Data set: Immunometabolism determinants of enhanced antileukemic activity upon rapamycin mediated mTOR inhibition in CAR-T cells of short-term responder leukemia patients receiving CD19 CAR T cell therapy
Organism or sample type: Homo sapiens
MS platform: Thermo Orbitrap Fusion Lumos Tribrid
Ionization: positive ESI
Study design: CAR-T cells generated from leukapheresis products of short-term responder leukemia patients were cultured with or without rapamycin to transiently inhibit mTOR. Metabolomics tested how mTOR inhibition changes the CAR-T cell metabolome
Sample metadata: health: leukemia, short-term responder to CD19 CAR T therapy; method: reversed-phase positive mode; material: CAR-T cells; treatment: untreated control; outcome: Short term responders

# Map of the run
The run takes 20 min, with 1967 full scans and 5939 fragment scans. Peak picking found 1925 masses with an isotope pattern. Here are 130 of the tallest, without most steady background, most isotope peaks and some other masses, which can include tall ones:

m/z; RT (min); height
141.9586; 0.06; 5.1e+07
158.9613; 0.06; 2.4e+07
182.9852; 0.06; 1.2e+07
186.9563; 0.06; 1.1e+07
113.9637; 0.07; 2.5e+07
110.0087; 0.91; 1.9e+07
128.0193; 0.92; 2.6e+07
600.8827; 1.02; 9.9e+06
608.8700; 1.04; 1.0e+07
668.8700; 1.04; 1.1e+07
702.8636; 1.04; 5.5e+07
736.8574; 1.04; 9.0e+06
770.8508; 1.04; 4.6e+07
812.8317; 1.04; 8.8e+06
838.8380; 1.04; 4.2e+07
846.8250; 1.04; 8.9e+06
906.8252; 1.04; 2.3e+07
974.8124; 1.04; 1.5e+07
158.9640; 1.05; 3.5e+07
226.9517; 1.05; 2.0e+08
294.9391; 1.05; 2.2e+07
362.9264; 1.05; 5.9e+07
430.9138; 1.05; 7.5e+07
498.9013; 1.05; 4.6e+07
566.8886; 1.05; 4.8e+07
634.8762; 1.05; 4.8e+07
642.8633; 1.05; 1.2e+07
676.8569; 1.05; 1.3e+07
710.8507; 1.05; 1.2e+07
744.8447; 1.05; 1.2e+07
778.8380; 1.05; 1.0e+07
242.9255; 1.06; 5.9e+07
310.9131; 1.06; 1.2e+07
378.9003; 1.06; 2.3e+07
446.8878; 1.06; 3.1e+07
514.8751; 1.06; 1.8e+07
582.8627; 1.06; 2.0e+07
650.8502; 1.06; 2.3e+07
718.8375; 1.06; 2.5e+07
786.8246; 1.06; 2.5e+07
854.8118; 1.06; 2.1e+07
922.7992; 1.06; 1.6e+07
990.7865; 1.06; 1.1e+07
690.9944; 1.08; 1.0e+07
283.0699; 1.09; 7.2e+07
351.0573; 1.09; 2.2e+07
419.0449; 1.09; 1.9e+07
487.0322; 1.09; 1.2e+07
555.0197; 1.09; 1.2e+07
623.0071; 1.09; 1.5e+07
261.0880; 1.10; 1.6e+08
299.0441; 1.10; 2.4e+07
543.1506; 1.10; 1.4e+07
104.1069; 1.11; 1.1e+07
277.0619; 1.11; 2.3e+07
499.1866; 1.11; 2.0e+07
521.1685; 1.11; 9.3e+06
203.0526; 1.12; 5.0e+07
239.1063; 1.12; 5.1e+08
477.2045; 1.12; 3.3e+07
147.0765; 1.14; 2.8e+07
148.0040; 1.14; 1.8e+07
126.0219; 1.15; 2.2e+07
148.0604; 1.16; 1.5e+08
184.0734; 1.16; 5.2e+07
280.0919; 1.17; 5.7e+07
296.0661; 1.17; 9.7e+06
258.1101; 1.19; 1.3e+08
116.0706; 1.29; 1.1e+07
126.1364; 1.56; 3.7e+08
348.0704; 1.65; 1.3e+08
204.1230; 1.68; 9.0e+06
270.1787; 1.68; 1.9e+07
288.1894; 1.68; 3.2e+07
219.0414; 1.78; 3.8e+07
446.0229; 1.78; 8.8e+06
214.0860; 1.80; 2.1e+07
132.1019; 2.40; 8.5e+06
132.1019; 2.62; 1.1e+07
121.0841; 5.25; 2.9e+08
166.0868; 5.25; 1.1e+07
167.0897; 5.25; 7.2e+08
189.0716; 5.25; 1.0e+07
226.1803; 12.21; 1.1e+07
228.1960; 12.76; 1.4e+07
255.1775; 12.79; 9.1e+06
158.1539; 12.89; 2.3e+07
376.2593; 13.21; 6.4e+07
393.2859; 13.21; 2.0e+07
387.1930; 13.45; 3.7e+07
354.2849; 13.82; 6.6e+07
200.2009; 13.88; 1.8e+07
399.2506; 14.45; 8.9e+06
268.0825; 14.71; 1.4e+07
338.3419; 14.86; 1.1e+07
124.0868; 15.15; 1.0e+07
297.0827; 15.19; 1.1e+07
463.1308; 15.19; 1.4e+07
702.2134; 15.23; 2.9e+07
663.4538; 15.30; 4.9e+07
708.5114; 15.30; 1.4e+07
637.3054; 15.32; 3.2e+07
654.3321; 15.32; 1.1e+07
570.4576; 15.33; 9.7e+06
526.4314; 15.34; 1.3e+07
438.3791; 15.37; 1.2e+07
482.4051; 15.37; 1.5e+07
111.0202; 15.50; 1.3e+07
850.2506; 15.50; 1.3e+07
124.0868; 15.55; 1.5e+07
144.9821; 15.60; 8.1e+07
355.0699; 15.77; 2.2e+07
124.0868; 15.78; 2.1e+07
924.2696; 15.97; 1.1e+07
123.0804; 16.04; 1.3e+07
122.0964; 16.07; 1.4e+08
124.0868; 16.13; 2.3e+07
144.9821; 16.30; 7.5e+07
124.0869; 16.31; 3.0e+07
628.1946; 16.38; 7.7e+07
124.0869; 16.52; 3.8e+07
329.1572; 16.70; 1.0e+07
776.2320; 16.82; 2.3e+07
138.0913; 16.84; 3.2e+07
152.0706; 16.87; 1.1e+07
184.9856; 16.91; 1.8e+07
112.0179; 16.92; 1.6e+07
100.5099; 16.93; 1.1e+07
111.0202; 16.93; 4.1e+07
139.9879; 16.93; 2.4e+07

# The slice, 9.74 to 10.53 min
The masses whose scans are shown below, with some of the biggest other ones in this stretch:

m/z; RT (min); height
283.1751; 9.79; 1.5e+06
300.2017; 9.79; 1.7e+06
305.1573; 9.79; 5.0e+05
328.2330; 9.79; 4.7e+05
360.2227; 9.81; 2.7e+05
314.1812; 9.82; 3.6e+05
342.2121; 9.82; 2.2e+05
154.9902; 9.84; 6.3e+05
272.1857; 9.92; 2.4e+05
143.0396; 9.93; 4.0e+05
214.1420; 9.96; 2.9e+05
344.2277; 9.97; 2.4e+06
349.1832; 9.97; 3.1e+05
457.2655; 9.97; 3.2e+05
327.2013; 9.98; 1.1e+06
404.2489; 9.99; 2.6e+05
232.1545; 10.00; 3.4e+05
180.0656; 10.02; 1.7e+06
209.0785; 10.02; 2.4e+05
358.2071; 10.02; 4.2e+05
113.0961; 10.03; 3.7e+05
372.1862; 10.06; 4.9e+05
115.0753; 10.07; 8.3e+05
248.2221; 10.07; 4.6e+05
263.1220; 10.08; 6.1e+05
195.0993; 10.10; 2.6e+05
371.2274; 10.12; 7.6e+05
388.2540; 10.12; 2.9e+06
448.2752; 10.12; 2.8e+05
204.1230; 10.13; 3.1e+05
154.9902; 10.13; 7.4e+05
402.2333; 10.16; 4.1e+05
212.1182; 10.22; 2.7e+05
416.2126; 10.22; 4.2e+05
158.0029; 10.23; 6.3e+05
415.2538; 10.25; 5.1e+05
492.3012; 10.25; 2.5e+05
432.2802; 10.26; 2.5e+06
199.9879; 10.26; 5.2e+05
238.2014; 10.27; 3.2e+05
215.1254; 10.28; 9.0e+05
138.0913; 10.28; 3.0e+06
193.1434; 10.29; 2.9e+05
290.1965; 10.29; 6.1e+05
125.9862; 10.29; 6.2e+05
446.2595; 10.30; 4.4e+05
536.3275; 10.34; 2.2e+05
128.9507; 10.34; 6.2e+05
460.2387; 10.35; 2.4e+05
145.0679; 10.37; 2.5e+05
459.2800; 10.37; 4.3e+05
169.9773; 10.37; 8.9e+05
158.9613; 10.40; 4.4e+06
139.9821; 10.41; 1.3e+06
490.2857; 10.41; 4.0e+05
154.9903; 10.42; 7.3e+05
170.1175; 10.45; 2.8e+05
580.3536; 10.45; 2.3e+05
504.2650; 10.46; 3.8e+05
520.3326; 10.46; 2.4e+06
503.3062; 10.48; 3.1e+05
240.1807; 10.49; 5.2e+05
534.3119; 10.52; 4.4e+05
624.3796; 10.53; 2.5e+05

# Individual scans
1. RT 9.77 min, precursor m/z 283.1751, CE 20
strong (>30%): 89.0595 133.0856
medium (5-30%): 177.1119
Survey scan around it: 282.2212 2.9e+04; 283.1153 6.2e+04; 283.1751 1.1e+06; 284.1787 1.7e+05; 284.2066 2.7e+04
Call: [M+H]+ of C12H26O7, probably Hexaethylene glycol, OCCOCCOCCOCCOCCOCCO. Class: Organooxygen compounds.
Ranked candidates for C12H26O7 [M+H]+:
  0.83 Hexaethylene glycol, OCCOCCOCCOCCOCCOCCO
  0.17 other
Assigned peaks:
  89.0595 C4H9O2+ from *CCOCCO
  133.0856 C6H13O3+ from *CCOCCOCCO
  177.1119 C8H17O4+ from *CCOCCOCCOCCO

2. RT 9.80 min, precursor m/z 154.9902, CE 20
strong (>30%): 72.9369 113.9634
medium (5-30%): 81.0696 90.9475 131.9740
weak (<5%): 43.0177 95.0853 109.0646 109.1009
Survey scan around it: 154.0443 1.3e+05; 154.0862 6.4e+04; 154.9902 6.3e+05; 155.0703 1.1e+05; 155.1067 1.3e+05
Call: Likely inorganic or metal-containing ion.

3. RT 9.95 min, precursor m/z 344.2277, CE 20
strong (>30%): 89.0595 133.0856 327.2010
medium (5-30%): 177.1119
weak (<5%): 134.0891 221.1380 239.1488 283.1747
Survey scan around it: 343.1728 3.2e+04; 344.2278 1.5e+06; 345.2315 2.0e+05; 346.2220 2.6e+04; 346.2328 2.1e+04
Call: heptaethylene glycol, OCCOCCOCCOCCOCCOCCOCCO; C14H30O8, [M+NH4]+. No standard was run. Class: Organooxygen compounds.
Ranked candidates for C14H30O8 [M+NH4]+:
  0.96 heptaethylene glycol, OCCOCCOCCOCCOCCOCCOCCO
  0.04 other
Assigned peaks:
  89.0595 C4H9O2+ from *CCOCCO
  133.0856 C6H13O3+ from *CCOCCOCCO
  177.1119 C8H17O4+ from *CCOCCOCCOCCO
  239.1488 C10H23O6+ from *OCCOCCOCCOCCOCCO
  327.2010 C14H31O8+ (NH3 lost)

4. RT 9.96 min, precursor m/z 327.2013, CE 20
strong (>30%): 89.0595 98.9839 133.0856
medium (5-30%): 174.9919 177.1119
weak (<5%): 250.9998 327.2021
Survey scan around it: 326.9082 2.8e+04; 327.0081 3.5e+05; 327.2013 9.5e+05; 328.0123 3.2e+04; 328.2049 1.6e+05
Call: Elutes with scan 3, and the two masses fit one molecule, C14H30O8, as [M+NH4]+ there and [M+H]+ here. heptaethylene glycol, OCCOCCOCCOCCOCCOCCOCCO; C14H30O8, [M+H]+. No standard was run. Class: Organooxygen compounds.
Ranked candidates for C14H30O8 [M+H]+:
  0.95 heptaethylene glycol, OCCOCCOCCOCCOCCOCCOCCO
  0.05 other
Assigned peaks:
  89.0595 C4H9O2+ from *CCOCCO
  133.0856 C6H13O3+ from *CCOCCOCCO
  177.1119 C8H17O4+ from *CCOCCOCCOCCO
  327.2021 precursor

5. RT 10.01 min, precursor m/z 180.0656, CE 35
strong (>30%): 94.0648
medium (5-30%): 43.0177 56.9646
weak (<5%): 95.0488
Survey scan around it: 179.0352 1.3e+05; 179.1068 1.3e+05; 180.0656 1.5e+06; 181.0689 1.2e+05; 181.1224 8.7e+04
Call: Level 3: C9H9NO3 | [M+H]+ | 4-Acetamidobenzoic acid or isomer | CC(=O)Nc1ccc(C(=O)O)cc1. Belongs to Benzenoids / Benzene and substituted derivatives.
Assigned peaks:
  43.0177 C2H3O+
  94.0648 C6H8N+ (C3H2O3 lost)

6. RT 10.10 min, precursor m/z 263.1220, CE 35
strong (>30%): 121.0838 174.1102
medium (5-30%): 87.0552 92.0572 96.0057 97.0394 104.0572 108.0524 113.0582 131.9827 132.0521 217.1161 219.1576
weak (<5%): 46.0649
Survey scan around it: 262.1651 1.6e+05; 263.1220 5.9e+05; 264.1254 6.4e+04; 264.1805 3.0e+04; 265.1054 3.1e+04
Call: Mass differences fit CH2O2 to 217.1161. By mass alone: 97.0394 C4H5N2O+, 87.0552 C3H7N2O+. Formula: undetermined. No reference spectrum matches.

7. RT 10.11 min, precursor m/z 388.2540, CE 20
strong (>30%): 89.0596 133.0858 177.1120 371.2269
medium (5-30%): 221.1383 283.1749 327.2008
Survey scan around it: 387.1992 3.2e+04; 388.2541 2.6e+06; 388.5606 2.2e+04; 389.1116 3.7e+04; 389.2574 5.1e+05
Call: Octaethylene glycol, OCCOCCOCCOCCOCCOCCOCCOCCO; C16H34O9, [M+NH4]+. No standard was run. Class: Organooxygen compounds.
Ranked candidates for C16H34O9 [M+NH4]+:
  0.91 Octaethylene glycol, OCCOCCOCCOCCOCCOCCOCCOCCO
  0.09 other
Assigned peaks:
  89.0596 C4H9O2+ from *CCOCCO
  133.0858 C6H13O3+ from *CCOCCOCCO
  177.1120 C8H17O4+ from *CCOCCOCCOCCO
  283.1749 C12H27O7+ from *OCCOCCOCCOCCOCCOCCO
  327.2008 C14H31O8+ from *OCCOCCOCCOCCOCCOCCOCCO
  371.2269 C16H35O9+ (NH3 lost)

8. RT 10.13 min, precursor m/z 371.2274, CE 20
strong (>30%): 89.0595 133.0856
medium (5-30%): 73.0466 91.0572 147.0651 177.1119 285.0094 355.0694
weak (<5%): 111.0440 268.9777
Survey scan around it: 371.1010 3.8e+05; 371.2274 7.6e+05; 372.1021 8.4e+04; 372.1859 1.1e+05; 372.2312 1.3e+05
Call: Elutes with scan 7, and together they fit one molecule, C16H34O9, as [M+NH4]+ there and [M+H]+ here. [M+H]+ of C16H34O9, probably Octaethylene glycol, OCCOCCOCCOCCOCCOCCOCCOCCO. Class: Organooxygen compounds.
Ranked candidates for C16H34O9 [M+H]+:
  0.88 Octaethylene glycol, OCCOCCOCCOCCOCCOCCOCCOCCO
  0.12 other
Assigned peaks:
  89.0595 C4H9O2+ from *CCOCCO
  133.0856 C6H13O3+ from *CCOCCOCCO
  147.0651 C6H11O4+
  177.1119 C8H17O4+ from *CCOCCOCCOCCO

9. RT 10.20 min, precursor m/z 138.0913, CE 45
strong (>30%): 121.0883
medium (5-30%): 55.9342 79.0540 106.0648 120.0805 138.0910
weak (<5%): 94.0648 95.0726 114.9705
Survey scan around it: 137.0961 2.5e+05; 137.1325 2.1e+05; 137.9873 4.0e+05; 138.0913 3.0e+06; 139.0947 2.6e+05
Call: Ion formula C8H12NO+; adduct and structure open.
Ranked candidates:
  0.17 2,4,6-Trimethylpyridine 1-oxide, Cc1cc(C)[n+]([O-])c(C)c1 as [M+H]+
  0.06 1-hydroxy-2,3,6-trimethylpyridin-1-ium, Cc1ccc(C)[n+](O)c1C as [M]+
  0.77 other
Assigned peaks:
  79.0540 C6H7+ (C2H5NO lost)
  106.0648 C7H8N+ (CH4O lost)
  120.0805 C8H10N+ (H2O lost)
  121.0883 C8H11N+•
  138.0910 precursor

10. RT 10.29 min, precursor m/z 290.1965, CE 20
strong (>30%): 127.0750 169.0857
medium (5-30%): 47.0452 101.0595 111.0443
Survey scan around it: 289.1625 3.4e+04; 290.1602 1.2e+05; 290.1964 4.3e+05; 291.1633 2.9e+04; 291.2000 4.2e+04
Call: Best ion formula, uncertain: C14H28NO5+. This scan alone may not settle the call. Some main peaks are unassigned, so the spectrum may be mixed.

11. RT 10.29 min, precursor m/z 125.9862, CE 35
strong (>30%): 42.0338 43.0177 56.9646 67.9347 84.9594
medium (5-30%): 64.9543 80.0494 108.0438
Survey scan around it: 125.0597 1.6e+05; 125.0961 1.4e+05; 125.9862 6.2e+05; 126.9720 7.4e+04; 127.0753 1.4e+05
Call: Likely inorganic or metal-containing ion.

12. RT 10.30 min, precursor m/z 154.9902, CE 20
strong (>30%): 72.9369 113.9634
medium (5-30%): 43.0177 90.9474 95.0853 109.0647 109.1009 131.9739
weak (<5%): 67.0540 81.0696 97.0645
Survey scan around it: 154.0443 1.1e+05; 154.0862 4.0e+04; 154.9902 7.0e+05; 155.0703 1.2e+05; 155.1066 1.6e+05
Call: Likely inorganic or metal-containing ion.

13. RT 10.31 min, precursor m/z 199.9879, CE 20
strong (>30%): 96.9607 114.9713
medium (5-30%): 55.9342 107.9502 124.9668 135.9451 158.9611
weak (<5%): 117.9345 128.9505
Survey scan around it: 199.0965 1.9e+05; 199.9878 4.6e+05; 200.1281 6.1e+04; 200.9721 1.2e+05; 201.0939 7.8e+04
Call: Likely inorganic or metal-containing ion.

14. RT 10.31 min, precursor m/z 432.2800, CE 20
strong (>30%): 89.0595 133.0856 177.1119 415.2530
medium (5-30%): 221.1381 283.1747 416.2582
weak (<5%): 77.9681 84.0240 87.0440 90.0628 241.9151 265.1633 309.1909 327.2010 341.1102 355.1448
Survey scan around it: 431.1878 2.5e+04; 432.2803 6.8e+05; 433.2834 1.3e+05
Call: [M+NH4]+ of C18H38O10, probably Nonaethylene glycol, OCCOCCOCCOCCOCCOCCOCCOCCOCCO. Class: Organooxygen compounds.
Ranked candidates for C18H38O10 [M+NH4]+:
  0.86 Nonaethylene glycol, OCCOCCOCCOCCOCCOCCOCCOCCOCCO
  0.14 other
Assigned peaks:
  89.0595 C4H9O2+ from *CCOCCO
  133.0856 C6H13O3+ from *CCOCCOCCO
  177.1119 C8H17O4+ from *CCOCCOCCOCCO
  221.1381 C10H21O5+ from *CCOCCOCCOCCOCCO
  283.1747 C12H27O7+ from *OCCOCCOCCOCCOCCOCCO
  327.2010 C14H31O8+ from *OCCOCCOCCOCCOCCOCCOCCO
  415.2530 C18H39O10+ (NH3 lost)

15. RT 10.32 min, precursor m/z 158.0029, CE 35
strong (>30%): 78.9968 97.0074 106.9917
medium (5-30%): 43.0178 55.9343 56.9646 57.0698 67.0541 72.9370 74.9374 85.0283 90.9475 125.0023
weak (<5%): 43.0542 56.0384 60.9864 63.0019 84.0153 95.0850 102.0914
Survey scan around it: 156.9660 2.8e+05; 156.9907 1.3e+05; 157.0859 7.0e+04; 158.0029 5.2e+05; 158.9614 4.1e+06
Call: By mass alone: 85.0283 C4H5O2+, 43.0178 C2H3O+. Formula: undetermined. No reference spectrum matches.

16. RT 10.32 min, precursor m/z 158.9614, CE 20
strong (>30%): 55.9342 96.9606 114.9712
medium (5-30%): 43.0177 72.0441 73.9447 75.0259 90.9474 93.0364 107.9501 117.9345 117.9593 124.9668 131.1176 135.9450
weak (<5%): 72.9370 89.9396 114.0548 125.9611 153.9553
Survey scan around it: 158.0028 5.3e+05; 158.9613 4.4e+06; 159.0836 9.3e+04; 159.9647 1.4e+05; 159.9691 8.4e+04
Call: Likely salt cluster ion.

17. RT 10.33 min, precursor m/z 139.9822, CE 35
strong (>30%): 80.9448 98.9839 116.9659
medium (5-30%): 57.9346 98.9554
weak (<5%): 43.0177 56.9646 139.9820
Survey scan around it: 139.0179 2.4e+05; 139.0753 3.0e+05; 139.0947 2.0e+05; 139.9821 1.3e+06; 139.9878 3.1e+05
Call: Likely inorganic or metal-containing ion.

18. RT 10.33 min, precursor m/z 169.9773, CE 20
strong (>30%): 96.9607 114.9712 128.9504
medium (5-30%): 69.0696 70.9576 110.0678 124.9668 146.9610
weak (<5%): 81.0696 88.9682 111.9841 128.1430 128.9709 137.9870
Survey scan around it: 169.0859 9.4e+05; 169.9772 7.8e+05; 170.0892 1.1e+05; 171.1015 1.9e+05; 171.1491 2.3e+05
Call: Likely inorganic or metal-containing ion.

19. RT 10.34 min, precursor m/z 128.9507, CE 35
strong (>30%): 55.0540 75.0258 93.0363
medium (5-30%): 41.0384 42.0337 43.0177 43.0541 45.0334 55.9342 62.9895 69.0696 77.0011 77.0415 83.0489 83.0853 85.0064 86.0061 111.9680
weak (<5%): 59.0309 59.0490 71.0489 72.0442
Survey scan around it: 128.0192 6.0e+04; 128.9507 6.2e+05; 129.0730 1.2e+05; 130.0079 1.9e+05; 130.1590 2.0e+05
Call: Formula: undetermined. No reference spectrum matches.

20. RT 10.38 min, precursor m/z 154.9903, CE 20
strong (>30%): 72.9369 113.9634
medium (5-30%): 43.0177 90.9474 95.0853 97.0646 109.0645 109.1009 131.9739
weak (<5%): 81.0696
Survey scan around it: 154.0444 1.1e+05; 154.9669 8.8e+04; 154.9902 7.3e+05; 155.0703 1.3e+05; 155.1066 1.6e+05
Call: By mass alone: 43.0177 C2H3O+. Formula: undetermined. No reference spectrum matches.

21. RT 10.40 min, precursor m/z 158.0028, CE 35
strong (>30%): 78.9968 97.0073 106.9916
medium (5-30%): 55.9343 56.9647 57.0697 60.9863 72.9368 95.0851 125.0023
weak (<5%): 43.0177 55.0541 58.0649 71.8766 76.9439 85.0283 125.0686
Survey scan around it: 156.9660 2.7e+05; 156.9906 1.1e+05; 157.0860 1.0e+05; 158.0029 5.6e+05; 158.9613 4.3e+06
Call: Formula: undetermined. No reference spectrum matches.

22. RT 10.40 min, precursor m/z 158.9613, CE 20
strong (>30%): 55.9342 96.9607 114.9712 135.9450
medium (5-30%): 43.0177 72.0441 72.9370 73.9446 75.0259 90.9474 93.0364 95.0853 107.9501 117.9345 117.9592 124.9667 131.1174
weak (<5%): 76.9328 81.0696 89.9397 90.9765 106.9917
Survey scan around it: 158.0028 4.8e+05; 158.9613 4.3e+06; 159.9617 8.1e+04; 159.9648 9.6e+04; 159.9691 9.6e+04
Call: Likely salt cluster ion.

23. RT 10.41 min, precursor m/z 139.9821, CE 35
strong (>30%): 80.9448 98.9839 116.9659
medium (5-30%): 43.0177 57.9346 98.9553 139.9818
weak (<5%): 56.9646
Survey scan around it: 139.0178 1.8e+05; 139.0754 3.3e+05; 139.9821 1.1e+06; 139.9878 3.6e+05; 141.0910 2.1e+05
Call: Likely inorganic or metal-containing ion.

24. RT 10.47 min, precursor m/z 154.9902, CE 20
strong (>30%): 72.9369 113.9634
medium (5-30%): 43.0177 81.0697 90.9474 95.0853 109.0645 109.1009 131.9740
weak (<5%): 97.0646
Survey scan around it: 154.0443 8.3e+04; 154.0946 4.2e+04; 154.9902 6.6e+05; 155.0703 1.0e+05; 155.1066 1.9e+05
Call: By mass alone: 43.0177 C2H3O+. Formula: undetermined. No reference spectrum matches.

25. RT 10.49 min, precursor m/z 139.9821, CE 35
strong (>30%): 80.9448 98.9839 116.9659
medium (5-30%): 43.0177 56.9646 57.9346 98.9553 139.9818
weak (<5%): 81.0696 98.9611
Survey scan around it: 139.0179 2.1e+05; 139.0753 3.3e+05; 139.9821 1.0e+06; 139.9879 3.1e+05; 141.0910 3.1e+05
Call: Likely inorganic or metal-containing ion.

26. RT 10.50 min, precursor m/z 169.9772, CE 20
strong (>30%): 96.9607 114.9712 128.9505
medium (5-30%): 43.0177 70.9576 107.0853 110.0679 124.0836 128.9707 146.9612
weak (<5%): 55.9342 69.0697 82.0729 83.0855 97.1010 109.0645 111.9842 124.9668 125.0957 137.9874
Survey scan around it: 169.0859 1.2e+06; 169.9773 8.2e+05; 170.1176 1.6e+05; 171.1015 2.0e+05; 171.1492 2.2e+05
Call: Likely inorganic or metal-containing ion.

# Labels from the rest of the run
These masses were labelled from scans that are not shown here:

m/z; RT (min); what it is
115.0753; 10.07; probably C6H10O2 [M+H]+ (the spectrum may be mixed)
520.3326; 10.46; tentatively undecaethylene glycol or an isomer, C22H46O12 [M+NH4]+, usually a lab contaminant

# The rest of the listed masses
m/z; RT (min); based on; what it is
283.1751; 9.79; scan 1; likely Hexaethylene glycol, C12H26O7 [M+H]+, usually a lab contaminant
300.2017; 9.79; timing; probably [M+NH4]+ of the molecule that gives 283.1751 (likely Hexaethylene glycol), usually a lab contaminant
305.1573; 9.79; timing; probably [M+Na]+ of the molecule that gives 283.1751 (likely Hexaethylene glycol), usually a lab contaminant
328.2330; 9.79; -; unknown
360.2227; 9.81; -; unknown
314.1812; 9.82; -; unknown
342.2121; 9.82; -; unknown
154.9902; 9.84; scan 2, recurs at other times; probably an inorganic or metal-containing ion (perhaps background, or a peak's tail)
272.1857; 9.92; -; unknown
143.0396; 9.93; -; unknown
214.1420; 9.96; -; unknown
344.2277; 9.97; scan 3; heptaethylene glycol, C14H30O8 [M+NH4]+, usually a lab contaminant
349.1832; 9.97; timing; probably [M+Na]+ of the molecule that gives 344.2277 (heptaethylene glycol), usually a lab contaminant
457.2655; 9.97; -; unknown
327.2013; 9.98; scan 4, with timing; probably [M+H]+ of the molecule that gives 344.2277 (heptaethylene glycol), usually a lab contaminant
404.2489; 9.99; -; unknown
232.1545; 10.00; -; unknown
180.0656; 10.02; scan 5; tentatively 4-Acetamidobenzoic acid or an isomer, C9H9NO3 [M+H]+
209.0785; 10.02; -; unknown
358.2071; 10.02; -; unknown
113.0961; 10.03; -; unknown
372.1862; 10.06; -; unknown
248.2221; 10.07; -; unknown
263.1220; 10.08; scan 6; unknown
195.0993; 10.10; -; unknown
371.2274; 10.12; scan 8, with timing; probably [M+H]+ of the molecule that gives 388.2540 (Octaethylene glycol), usually a lab contaminant
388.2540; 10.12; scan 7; Octaethylene glycol, C16H34O9 [M+NH4]+, usually a lab contaminant
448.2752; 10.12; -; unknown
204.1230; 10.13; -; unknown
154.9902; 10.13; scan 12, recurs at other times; probably an inorganic or metal-containing ion (perhaps background, or a peak's tail)
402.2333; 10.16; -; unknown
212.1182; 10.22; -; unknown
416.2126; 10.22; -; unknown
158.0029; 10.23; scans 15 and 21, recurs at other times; unknown (perhaps background, or a peak's tail)
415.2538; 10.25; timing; probably [M+H]+ of the molecule that gives 432.2802 (likely Nonaethylene glycol), usually a lab contaminant
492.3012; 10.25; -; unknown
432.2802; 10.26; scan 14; likely Nonaethylene glycol, C18H38O10 [M+NH4]+, usually a lab contaminant
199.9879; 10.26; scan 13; probably an inorganic or metal-containing ion
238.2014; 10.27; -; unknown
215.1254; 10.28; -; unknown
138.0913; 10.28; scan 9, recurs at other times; C8H12NO+ (perhaps background, or a peak's tail)
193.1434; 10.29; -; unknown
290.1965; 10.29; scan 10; tentatively C14H28NO5+ (the spectrum may be mixed)
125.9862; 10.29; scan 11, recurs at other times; probably an inorganic or metal-containing ion (perhaps background, or a peak's tail)
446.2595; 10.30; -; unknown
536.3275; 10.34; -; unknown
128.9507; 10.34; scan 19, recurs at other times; unknown (perhaps background, or a peak's tail)
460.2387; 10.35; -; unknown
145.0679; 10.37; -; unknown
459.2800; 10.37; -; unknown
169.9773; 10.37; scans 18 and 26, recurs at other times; probably an inorganic or metal-containing ion (perhaps background, or a peak's tail)
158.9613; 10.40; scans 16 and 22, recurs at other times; probably a salt cluster ion (perhaps background, or a peak's tail)
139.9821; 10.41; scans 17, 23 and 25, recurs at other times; probably an inorganic or metal-containing ion (perhaps background, or a peak's tail)
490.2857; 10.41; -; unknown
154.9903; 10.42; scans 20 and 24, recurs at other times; unknown (perhaps background, or a peak's tail)
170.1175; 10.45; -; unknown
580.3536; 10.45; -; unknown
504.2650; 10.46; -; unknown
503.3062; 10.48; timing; probably [M+H]+ of the molecule that gives 520.3326 (tentatively undecaethylene glycol or an isomer), usually a lab contaminant
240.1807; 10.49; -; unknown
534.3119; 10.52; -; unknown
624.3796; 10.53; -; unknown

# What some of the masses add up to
- At 9.79 min, 3 masses probably come from one molecule, likely Hexaethylene glycol (C12H26O7), usually a lab contaminant: 283.1751 [M+H]+, 305.1573 [M+Na]+ and 300.2017 [M+NH4]+.
- At 9.97 min, 3 masses probably come from one molecule, heptaethylene glycol (C14H30O8), usually a lab contaminant: 344.2277 [M+NH4]+, 327.2013 [M+H]+ and 349.1832 [M+Na]+.
- At 10.12 min, 2 masses probably come from one molecule, Octaethylene glycol (C16H34O9), usually a lab contaminant: 388.2540 [M+NH4]+ and 371.2274 [M+H]+.
- At 10.26 min, 2 masses probably come from one molecule, likely Nonaethylene glycol (C18H38O10), usually a lab contaminant: 432.2802 [M+NH4]+ and 415.2538 [M+H]+.
- At 10.46 min, 2 masses probably come from one molecule, tentatively undecaethylene glycol or an isomer (C22H46O12), usually a lab contaminant: 520.3326 [M+NH4]+ and 503.3062 [M+H]+.